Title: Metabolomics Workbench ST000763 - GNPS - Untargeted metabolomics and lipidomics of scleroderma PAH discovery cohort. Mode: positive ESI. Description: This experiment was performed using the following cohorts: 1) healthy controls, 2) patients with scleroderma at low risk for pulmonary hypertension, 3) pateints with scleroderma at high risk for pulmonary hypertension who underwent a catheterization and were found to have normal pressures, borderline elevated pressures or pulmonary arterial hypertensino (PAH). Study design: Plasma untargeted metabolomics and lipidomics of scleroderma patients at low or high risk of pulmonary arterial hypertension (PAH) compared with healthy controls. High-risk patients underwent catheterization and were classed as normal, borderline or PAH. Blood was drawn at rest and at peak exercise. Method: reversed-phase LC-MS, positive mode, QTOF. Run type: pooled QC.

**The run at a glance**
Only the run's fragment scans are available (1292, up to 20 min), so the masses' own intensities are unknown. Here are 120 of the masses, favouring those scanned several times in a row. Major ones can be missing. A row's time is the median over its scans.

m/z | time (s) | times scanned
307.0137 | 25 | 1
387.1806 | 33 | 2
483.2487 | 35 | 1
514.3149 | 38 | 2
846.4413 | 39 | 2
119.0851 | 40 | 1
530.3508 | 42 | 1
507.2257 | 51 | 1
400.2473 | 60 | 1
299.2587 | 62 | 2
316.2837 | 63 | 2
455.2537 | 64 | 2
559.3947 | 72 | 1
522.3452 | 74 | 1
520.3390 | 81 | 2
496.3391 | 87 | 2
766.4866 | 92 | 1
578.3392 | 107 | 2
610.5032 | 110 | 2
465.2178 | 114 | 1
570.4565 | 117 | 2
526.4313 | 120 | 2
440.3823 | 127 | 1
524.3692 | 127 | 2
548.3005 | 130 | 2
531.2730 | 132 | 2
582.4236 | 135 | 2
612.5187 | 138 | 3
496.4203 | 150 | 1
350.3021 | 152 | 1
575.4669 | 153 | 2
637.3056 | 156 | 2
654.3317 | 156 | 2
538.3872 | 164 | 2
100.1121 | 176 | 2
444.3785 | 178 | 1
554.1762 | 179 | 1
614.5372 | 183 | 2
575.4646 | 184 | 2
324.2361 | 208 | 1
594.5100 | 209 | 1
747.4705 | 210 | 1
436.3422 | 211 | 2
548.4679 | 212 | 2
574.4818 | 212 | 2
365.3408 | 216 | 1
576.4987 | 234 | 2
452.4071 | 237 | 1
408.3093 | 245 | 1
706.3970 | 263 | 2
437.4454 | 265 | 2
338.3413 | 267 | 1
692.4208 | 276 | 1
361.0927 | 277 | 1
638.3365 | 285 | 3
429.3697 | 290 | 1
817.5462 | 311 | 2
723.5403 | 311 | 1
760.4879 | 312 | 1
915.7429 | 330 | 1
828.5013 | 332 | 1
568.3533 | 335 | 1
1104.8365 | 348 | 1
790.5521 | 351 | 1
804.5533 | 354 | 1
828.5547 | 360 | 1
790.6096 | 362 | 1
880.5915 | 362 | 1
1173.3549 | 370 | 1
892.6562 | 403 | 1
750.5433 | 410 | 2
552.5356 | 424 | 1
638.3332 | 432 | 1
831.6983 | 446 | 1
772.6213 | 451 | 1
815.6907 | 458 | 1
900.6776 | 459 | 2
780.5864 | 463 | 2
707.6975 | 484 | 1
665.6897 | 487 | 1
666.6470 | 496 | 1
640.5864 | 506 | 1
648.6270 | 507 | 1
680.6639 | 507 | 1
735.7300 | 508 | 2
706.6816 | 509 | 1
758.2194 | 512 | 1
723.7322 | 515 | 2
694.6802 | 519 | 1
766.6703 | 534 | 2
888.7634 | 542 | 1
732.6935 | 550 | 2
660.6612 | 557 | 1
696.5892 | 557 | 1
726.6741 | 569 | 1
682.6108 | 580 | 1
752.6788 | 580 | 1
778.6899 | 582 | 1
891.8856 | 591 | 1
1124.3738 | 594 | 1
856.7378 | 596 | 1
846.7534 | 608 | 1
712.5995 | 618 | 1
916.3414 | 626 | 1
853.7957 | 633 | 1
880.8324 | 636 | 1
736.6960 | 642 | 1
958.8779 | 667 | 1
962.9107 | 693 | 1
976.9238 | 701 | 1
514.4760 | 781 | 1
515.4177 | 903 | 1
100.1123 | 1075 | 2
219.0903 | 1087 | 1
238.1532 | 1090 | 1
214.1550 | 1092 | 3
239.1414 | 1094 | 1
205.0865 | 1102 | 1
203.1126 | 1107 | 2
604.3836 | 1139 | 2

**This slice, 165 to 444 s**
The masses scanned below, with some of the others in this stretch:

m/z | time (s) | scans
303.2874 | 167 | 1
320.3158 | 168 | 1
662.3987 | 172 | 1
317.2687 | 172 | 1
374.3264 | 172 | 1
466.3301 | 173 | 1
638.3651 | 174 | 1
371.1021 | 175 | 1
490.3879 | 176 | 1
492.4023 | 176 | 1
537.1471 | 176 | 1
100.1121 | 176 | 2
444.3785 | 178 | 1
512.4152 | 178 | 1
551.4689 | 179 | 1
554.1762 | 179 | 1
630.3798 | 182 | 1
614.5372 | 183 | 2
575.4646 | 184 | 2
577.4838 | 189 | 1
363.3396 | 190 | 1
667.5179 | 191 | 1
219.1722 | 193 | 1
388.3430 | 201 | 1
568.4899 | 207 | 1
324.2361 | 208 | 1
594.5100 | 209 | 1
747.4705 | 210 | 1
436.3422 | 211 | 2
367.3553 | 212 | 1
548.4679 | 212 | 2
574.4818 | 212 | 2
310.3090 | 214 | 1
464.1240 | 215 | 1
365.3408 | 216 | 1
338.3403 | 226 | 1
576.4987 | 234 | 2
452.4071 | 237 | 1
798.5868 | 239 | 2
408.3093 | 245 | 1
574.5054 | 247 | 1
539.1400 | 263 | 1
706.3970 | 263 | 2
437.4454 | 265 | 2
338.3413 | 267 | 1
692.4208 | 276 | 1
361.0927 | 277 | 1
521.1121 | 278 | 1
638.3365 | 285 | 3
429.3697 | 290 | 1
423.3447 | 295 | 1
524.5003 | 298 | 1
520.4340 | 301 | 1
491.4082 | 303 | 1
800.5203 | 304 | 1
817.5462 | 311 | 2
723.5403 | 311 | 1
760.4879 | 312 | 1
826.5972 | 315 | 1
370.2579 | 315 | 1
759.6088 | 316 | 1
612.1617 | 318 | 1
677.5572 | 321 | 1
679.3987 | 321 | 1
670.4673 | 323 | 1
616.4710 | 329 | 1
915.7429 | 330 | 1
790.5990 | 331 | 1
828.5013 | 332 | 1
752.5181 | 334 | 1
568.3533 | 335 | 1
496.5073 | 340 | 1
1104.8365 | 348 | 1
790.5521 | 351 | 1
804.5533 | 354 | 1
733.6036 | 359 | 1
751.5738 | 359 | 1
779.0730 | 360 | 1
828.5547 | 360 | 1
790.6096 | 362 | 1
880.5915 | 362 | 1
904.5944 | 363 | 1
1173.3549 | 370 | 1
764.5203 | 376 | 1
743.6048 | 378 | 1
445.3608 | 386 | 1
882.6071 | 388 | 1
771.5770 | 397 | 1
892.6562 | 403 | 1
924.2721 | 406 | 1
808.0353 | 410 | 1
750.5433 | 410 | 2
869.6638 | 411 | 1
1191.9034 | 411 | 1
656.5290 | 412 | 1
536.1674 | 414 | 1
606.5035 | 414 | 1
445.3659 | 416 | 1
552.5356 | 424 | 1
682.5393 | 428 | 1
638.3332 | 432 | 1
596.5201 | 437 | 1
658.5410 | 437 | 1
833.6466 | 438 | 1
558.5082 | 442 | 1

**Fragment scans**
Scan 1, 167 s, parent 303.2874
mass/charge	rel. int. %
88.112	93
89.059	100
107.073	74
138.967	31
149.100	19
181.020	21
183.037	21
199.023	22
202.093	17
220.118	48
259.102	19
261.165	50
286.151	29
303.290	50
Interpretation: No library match. Formula: undetermined. Small ions: 88.112 C5H14N+.

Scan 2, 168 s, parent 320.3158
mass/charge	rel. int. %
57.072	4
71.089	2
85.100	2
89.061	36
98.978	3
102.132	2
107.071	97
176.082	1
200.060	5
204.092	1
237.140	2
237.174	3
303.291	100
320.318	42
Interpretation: Best ion formula, uncertain: C18H42NO3+. A better scan would help confirm this.
Structure candidates for C18H38O3 [M+NH4]+, most likely first:
  2-(2-tetradecoxyethoxy)ethanol, CCCCCCCCCCCCCCOCCOCCO, p=34%
  something else, p=66%
Fragment ions:
  107.071 = C4H11O3+
  303.291 = C18H39O3+ (loss of NH3)
  320.318 = C18H42NO3+ precursor

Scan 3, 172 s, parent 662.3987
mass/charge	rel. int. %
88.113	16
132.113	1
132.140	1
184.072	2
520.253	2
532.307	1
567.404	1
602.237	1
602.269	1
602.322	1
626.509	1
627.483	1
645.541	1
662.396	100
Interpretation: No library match. Formula: undetermined. Small ions: 132.113 C5H14N3O+, 88.113 C5H14N+.

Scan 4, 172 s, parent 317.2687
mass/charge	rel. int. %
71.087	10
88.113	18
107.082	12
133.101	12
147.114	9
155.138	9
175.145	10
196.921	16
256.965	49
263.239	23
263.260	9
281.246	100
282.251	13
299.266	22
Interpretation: The ion is C18H37O4+.

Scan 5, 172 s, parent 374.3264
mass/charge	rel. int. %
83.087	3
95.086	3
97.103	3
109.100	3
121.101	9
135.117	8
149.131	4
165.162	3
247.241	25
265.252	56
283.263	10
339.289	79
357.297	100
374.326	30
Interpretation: The ion is C21H44NO4+. Another ion of the same compound would help confirm this.
Fragment ions:
  121.101 = C9H13+
  135.117 = C10H15+
  247.241 = C18H31+
  265.252 = C18H33O+
  283.263 = C18H35O2+ (loss of C3H9NO2)
  339.289 = C21H39O3+ (loss of H2O + NH3)
  374.326 = C21H44NO4+ precursor

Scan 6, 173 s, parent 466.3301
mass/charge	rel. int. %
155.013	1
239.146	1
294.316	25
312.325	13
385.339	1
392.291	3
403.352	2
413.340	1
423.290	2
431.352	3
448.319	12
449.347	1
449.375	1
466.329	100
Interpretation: Ion C23H49NO6P+, likely [M+H]+ of C23H48NO6P; structure open. A better scan would help confirm this.
Structure candidates for C23H48NO6P [M+H]+, most likely first:
  CCCCCCCCC=CCCCCCCCCNCCOP(=O)(O)OCC(O)CO (in silico), p=9%
  CCCCCCCCC=CCCCCCCCCC(CN)OP(=O)(O)OCC(O)CO, p=5%
  something else, p=86%
Fragment ions:
  294.316 = C20H40N+ (loss of C3H9O6P)
  392.291 = C20H43NO4P+ (loss of C3H6O2)
  423.290 = C21H44O6P+ (loss of C2H5N)
  448.319 = C23H47NO5P+ (loss of H2O)
  466.329 = C23H49NO6P+ precursor

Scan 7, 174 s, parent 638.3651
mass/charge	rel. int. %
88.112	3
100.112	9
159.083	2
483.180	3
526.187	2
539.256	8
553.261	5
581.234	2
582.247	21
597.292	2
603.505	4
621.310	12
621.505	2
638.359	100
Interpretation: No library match. Formula: undetermined. Small ions: 100.112 C6H14N+, 88.112 C5H14N+.

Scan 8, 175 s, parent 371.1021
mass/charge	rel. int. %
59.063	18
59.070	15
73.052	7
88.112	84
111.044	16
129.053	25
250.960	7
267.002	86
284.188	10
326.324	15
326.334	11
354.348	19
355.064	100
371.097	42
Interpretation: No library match. Formula: undetermined. Small ions: 88.112 C5H14N+.

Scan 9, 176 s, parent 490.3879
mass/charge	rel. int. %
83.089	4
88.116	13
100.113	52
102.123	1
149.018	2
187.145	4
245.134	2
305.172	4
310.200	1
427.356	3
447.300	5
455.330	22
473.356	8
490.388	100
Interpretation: Best ion formula, uncertain: C30H52NO4+. A better scan would help confirm this.
Fragment ions:
  100.113 = C6H14N+
  245.134 = C19H17+
  427.356 = C29H47O2+ (loss of CH5NO2)
  490.388 = C30H52NO4+ precursor

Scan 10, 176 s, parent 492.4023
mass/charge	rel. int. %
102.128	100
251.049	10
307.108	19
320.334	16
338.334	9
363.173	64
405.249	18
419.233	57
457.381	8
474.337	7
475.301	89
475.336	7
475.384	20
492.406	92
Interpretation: The ion is C28H55NNaO4+. Another ion of the same compound would help confirm this.

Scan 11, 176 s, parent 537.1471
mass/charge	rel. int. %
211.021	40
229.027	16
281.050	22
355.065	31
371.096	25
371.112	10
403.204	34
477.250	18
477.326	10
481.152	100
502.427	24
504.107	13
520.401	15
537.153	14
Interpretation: Likely siloxane background ion. A better scan would help confirm this.

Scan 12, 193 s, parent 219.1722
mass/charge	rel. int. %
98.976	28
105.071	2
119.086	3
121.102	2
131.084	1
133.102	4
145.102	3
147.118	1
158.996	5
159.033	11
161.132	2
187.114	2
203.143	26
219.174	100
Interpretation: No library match. Formula: undetermined. Small ions: 161.132 C12H17+, 145.102 C11H13+.

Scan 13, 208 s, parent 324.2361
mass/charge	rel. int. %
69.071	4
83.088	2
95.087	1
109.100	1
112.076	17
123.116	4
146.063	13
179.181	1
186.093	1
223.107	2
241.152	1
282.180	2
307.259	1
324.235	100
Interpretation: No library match. Formula candidates: C19H34NOS+, score 0.52. If right, neutral C19H33NOS, [M+H]+. Under C19H34NOS+: assigned ions: 146.063 C6H12NOS+, 123.116 C9H15+, 112.076 C6H10NO+.

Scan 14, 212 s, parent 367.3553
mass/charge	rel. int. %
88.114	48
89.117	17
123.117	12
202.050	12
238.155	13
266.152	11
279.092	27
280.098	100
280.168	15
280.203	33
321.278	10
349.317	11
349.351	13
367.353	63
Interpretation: Best ion formula, uncertain: C24H47O2+. The call may need more than this one scan.

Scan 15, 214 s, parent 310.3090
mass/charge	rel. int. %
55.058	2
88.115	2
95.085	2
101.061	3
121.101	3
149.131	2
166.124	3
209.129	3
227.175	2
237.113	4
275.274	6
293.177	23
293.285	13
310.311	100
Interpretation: The ion is C20H40NO+. A better scan would help confirm this.

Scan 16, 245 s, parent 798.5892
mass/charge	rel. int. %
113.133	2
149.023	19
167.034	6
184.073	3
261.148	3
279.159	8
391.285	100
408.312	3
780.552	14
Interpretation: Best ion formula, uncertain: C48H80NO8+. Another ion of the same compound would help confirm this.
Fragment ions:
  149.023 = C8H5O3+
  167.034 = C8H7O4+
  279.159 = C16H23O4+
  391.285 = C24H39O4+
  780.552 = C48H76O8+•

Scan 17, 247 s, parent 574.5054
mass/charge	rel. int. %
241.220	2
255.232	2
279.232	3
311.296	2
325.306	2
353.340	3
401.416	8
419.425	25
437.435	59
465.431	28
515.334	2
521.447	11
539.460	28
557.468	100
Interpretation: Ion C33H68NO6+, likely [M+NH4]+ of C33H64O6; structure open.

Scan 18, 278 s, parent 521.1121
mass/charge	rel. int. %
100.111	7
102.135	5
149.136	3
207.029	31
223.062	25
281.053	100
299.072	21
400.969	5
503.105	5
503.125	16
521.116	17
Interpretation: Likely siloxane background ion.

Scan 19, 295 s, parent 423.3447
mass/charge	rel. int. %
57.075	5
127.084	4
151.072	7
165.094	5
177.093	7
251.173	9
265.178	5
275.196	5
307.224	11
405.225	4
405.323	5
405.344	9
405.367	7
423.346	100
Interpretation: Best ion formula, uncertain: C26H47O4+. A better scan would help confirm this.

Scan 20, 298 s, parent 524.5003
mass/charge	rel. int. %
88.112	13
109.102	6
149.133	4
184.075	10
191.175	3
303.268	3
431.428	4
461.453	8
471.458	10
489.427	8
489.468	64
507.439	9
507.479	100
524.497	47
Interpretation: The ion is C33H66NO3+.
Structure candidates for C33H62O3 [M+NH4]+, most likely first:
  CCCCCCCCCCC=CCCCCCCCCCCCCCCCCC1C(=O)OC(C)C1O (in silico), p=8%
  tritriacontane-14,17,20-trione, CCCCCCCCCCCCCC(=O)CCC(=O)CCC(=O)CCCCCCCCCCCCC, p=4%
  CCCCCCCCCCCCCCCC(=O)CC(=O)CCCCCCCCC(=O)CCCCCC (in silico), p=4%
  something else, p=84%
Fragment ions:
  109.102 = C8H13+
  471.458 = C33H59O+ (loss of 2 H2O + NH3)
  489.468 = C33H61O2+ (loss of H2O + NH3)
  507.479 = C33H63O3+ (loss of NH3)

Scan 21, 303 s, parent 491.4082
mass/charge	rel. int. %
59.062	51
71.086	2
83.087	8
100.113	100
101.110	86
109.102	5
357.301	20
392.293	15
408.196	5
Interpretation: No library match. Formula: undetermined. Small ions: 109.102 C8H13+, 100.113 C6H14N+.

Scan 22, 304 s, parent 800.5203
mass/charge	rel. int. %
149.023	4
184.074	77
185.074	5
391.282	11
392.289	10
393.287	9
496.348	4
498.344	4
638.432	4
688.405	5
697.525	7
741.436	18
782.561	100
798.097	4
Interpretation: Lipid: PC 38:9 (C46H74NO8P, [M+H]+).
Fragment ions:
  149.023 = C8H5O3+
  184.074 = C5H15NO4P+

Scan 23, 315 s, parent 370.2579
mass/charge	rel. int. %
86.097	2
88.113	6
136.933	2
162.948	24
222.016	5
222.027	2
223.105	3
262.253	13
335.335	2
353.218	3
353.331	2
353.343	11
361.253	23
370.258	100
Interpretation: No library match. Formula: undetermined. Small ions: 88.113 C5H14N+, 86.097 C5H12N+.

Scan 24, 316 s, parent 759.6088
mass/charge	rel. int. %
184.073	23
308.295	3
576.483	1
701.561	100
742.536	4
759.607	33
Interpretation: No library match. Formula candidates: C42H83N2O9+, score 0.16.

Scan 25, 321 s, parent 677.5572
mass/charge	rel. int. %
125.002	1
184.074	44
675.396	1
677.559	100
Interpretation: Ion C37H78N2O6P+, likely [M+H]+ of C37H77N2O6P; structure open.
Fragment ions:
  184.074 = C5H15NO4P+
  677.559 = C37H78N2O6P+ precursor

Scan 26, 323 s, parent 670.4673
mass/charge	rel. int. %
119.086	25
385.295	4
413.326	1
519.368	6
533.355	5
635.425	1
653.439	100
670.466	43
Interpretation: Best ion formula, uncertain: C40H64NO7+.
Fragment ions:
  119.086 = C9H11+
  385.295 = C22H41O5+
  519.368 = C31H51O6+ (loss of C9H13NO)
  653.439 = C40H61O7+ (loss of NH3)
  670.466 = C40H64NO7+ precursor

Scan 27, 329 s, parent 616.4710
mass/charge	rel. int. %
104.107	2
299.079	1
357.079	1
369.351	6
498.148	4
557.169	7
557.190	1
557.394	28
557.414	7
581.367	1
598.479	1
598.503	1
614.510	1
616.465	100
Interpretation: Tentatively the lipid LPC O-24:0 (C32H68NO6P, [M+Na]+). A better scan would help confirm this.
Fragment ions:
  104.107 = C5H14NO+
  557.394 = C29H59NaO6P+ (loss of C3H9N)
  616.465 = C32H68NNaO6P+ precursor

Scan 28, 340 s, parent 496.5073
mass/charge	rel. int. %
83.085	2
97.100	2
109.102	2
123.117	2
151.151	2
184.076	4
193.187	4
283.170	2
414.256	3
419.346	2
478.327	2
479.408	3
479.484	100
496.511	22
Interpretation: The ion is C32H66NO2+.
Fragment ions:
  479.484 = C32H63O2+ (loss of NH3)
  496.511 = C32H66NO2+ precursor

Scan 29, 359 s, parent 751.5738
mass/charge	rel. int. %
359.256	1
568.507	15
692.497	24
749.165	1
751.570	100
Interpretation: Likely the lipid SM 36:2;O2 (C41H81N2O6P, [M+Na]+).
Fragment ions:
  692.497 = C38H72NNaO6P+ (loss of C3H9N)
  751.570 = C41H81N2NaO6P+ precursor

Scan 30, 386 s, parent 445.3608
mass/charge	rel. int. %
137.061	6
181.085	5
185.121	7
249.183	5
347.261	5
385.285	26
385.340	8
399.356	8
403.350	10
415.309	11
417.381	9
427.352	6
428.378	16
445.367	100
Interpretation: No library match. Formula: undetermined. Losses from the precursor: H2O to 427.352, C2H2O to 403.350, CH2O2 to 399.356, C2H4O2 to 385.340.

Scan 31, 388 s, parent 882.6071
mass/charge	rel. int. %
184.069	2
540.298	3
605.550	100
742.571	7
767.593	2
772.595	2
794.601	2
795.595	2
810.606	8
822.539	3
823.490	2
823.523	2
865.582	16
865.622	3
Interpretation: [M+NH4]+ of PI 36:1, C45H85O13P (rule-based lipid annotation).
Fragment ions:
  605.550 = C39H73O4+
  865.582 = C45H86O13P+ (loss of NH3)

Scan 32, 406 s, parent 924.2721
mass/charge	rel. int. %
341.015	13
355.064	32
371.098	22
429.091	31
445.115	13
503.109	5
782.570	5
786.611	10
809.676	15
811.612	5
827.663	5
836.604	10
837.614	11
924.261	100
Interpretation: Likely siloxane background ion. A better scan would help confirm this.

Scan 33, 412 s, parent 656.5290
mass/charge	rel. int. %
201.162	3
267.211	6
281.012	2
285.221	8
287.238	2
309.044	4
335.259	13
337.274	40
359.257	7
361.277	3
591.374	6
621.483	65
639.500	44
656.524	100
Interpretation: Best ion formula, uncertain: C41H70NO5+.
Fragment ions:
  267.211 = C20H27+
  285.221 = C20H29O+
  335.259 = C21H35O3+
  337.274 = C21H37O3+
  359.257 = C23H35O3+
  639.500 = C41H67O5+ (loss of NH3)
  656.524 = C41H70NO5+ precursor

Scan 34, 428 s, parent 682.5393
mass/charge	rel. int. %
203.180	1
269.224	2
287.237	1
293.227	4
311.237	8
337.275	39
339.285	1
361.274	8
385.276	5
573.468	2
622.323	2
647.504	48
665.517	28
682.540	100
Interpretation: Best ion formula, uncertain: C43H72NO5+.
Fragment ions:
  293.227 = C22H29+
  311.237 = C22H31O+
  337.275 = C21H37O3+
  361.274 = C23H37O3+
  385.276 = C25H37O3+
  647.504 = C43H67O4+ (loss of H2O + NH3)
  665.517 = C43H69O5+ (loss of NH3)
  682.540 = C43H72NO5+ precursor

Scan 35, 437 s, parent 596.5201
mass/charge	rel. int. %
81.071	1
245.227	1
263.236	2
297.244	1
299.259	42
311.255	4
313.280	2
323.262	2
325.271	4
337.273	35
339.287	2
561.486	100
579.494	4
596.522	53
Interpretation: Best ion formula, uncertain: C36H70NO5+.
Fragment ions:
  299.259 = C18H35O3+
  337.273 = C21H37O3+
  561.486 = C36H65O4+ (loss of H2O + NH3)
  596.522 = C36H70NO5+ precursor

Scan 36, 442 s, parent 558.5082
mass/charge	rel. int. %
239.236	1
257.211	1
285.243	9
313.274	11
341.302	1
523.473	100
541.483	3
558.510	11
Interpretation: Best ion formula, uncertain: C33H68NO5+.
Fragment ions:
  285.243 = C17H33O3+
  313.274 = C19H37O3+
  523.473 = C33H63O4+ (loss of H2O + NH3)
  558.510 = C33H68NO5+ precursor

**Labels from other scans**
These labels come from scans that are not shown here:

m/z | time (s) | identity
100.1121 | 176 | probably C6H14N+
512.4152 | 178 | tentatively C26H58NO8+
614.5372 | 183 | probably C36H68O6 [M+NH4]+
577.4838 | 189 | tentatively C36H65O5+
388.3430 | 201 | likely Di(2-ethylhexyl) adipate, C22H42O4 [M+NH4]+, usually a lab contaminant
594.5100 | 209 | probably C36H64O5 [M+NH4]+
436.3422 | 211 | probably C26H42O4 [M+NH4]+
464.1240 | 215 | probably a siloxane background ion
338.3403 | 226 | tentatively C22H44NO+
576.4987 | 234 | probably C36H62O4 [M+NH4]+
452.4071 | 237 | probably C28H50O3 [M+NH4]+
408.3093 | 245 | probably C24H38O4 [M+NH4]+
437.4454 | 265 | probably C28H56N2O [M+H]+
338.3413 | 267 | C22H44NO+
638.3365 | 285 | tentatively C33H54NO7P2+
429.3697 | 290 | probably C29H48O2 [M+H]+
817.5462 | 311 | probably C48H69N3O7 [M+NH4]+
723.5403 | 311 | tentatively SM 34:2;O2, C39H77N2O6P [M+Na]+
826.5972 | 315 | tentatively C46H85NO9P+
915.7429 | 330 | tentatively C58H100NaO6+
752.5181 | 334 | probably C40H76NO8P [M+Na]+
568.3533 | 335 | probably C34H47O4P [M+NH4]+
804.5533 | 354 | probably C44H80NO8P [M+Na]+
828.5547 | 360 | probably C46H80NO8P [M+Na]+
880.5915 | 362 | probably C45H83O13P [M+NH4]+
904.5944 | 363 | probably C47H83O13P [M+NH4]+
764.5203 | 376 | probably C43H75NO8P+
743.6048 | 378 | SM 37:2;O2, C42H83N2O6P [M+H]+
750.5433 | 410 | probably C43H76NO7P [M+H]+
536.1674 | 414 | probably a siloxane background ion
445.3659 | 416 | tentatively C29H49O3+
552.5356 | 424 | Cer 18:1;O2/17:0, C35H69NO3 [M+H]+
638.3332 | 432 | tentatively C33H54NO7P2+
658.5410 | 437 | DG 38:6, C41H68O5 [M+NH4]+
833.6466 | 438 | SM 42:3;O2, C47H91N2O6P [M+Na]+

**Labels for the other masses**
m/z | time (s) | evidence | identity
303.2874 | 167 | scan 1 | unknown
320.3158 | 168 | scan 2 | tentatively C18H42NO3+, in a PEG-type series, so probably a contaminant
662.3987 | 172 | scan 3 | unknown
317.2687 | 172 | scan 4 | probably C18H37O4+
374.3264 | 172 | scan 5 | probably C21H44NO4+
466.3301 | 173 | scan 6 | probably C23H48NO6P [M+H]+
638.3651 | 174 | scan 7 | unknown
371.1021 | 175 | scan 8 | unknown
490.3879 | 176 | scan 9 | tentatively C30H52NO4+
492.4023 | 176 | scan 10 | probably C28H55NNaO4+
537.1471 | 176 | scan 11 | probably a siloxane background ion
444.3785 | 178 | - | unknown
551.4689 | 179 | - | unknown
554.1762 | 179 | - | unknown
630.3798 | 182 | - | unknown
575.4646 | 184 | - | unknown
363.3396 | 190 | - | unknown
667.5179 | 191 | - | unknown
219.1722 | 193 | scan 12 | unknown
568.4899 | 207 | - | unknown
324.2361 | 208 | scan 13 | unknown
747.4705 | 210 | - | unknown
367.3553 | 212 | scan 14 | tentatively C24H47O2+
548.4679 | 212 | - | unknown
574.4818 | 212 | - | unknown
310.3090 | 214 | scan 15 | probably C20H40NO+
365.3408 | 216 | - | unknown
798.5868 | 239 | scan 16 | tentatively C48H80NO8+
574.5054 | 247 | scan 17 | probably C33H64O6 [M+NH4]+
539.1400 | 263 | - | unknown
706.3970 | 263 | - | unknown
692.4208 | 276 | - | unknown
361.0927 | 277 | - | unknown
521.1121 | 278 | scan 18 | probably a siloxane background ion
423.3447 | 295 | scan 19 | tentatively C26H47O4+
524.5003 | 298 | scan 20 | C33H66NO3+
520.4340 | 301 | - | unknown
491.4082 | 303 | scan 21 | unknown
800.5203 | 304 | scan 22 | PC 38:9, C46H74NO8P [M+H]+
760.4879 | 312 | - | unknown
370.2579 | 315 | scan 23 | unknown
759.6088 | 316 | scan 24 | unknown
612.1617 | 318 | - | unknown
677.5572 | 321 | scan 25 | probably C37H77N2O6P [M+H]+
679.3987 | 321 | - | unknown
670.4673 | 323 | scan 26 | tentatively C40H64NO7+
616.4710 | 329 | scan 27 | tentatively LPC O-24:0, C32H68NO6P [M+Na]+
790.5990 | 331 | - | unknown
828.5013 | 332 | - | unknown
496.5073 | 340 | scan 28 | C32H66NO2+
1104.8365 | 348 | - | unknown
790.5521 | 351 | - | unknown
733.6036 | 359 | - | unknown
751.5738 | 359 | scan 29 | likely SM 36:2;O2, C41H81N2O6P [M+Na]+
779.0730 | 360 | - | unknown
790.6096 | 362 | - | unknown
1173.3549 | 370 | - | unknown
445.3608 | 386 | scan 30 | unknown
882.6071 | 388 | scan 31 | PI 36:1, C45H85O13P [M+NH4]+
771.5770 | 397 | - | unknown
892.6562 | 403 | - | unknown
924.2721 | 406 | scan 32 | probably a siloxane background ion
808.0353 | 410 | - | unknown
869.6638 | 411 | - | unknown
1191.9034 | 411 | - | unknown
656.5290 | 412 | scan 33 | tentatively C41H70NO5+
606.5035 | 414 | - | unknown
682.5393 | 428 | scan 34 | tentatively C43H72NO5+
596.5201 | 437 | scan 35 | tentatively C36H70NO5+
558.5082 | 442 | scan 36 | tentatively C33H68NO5+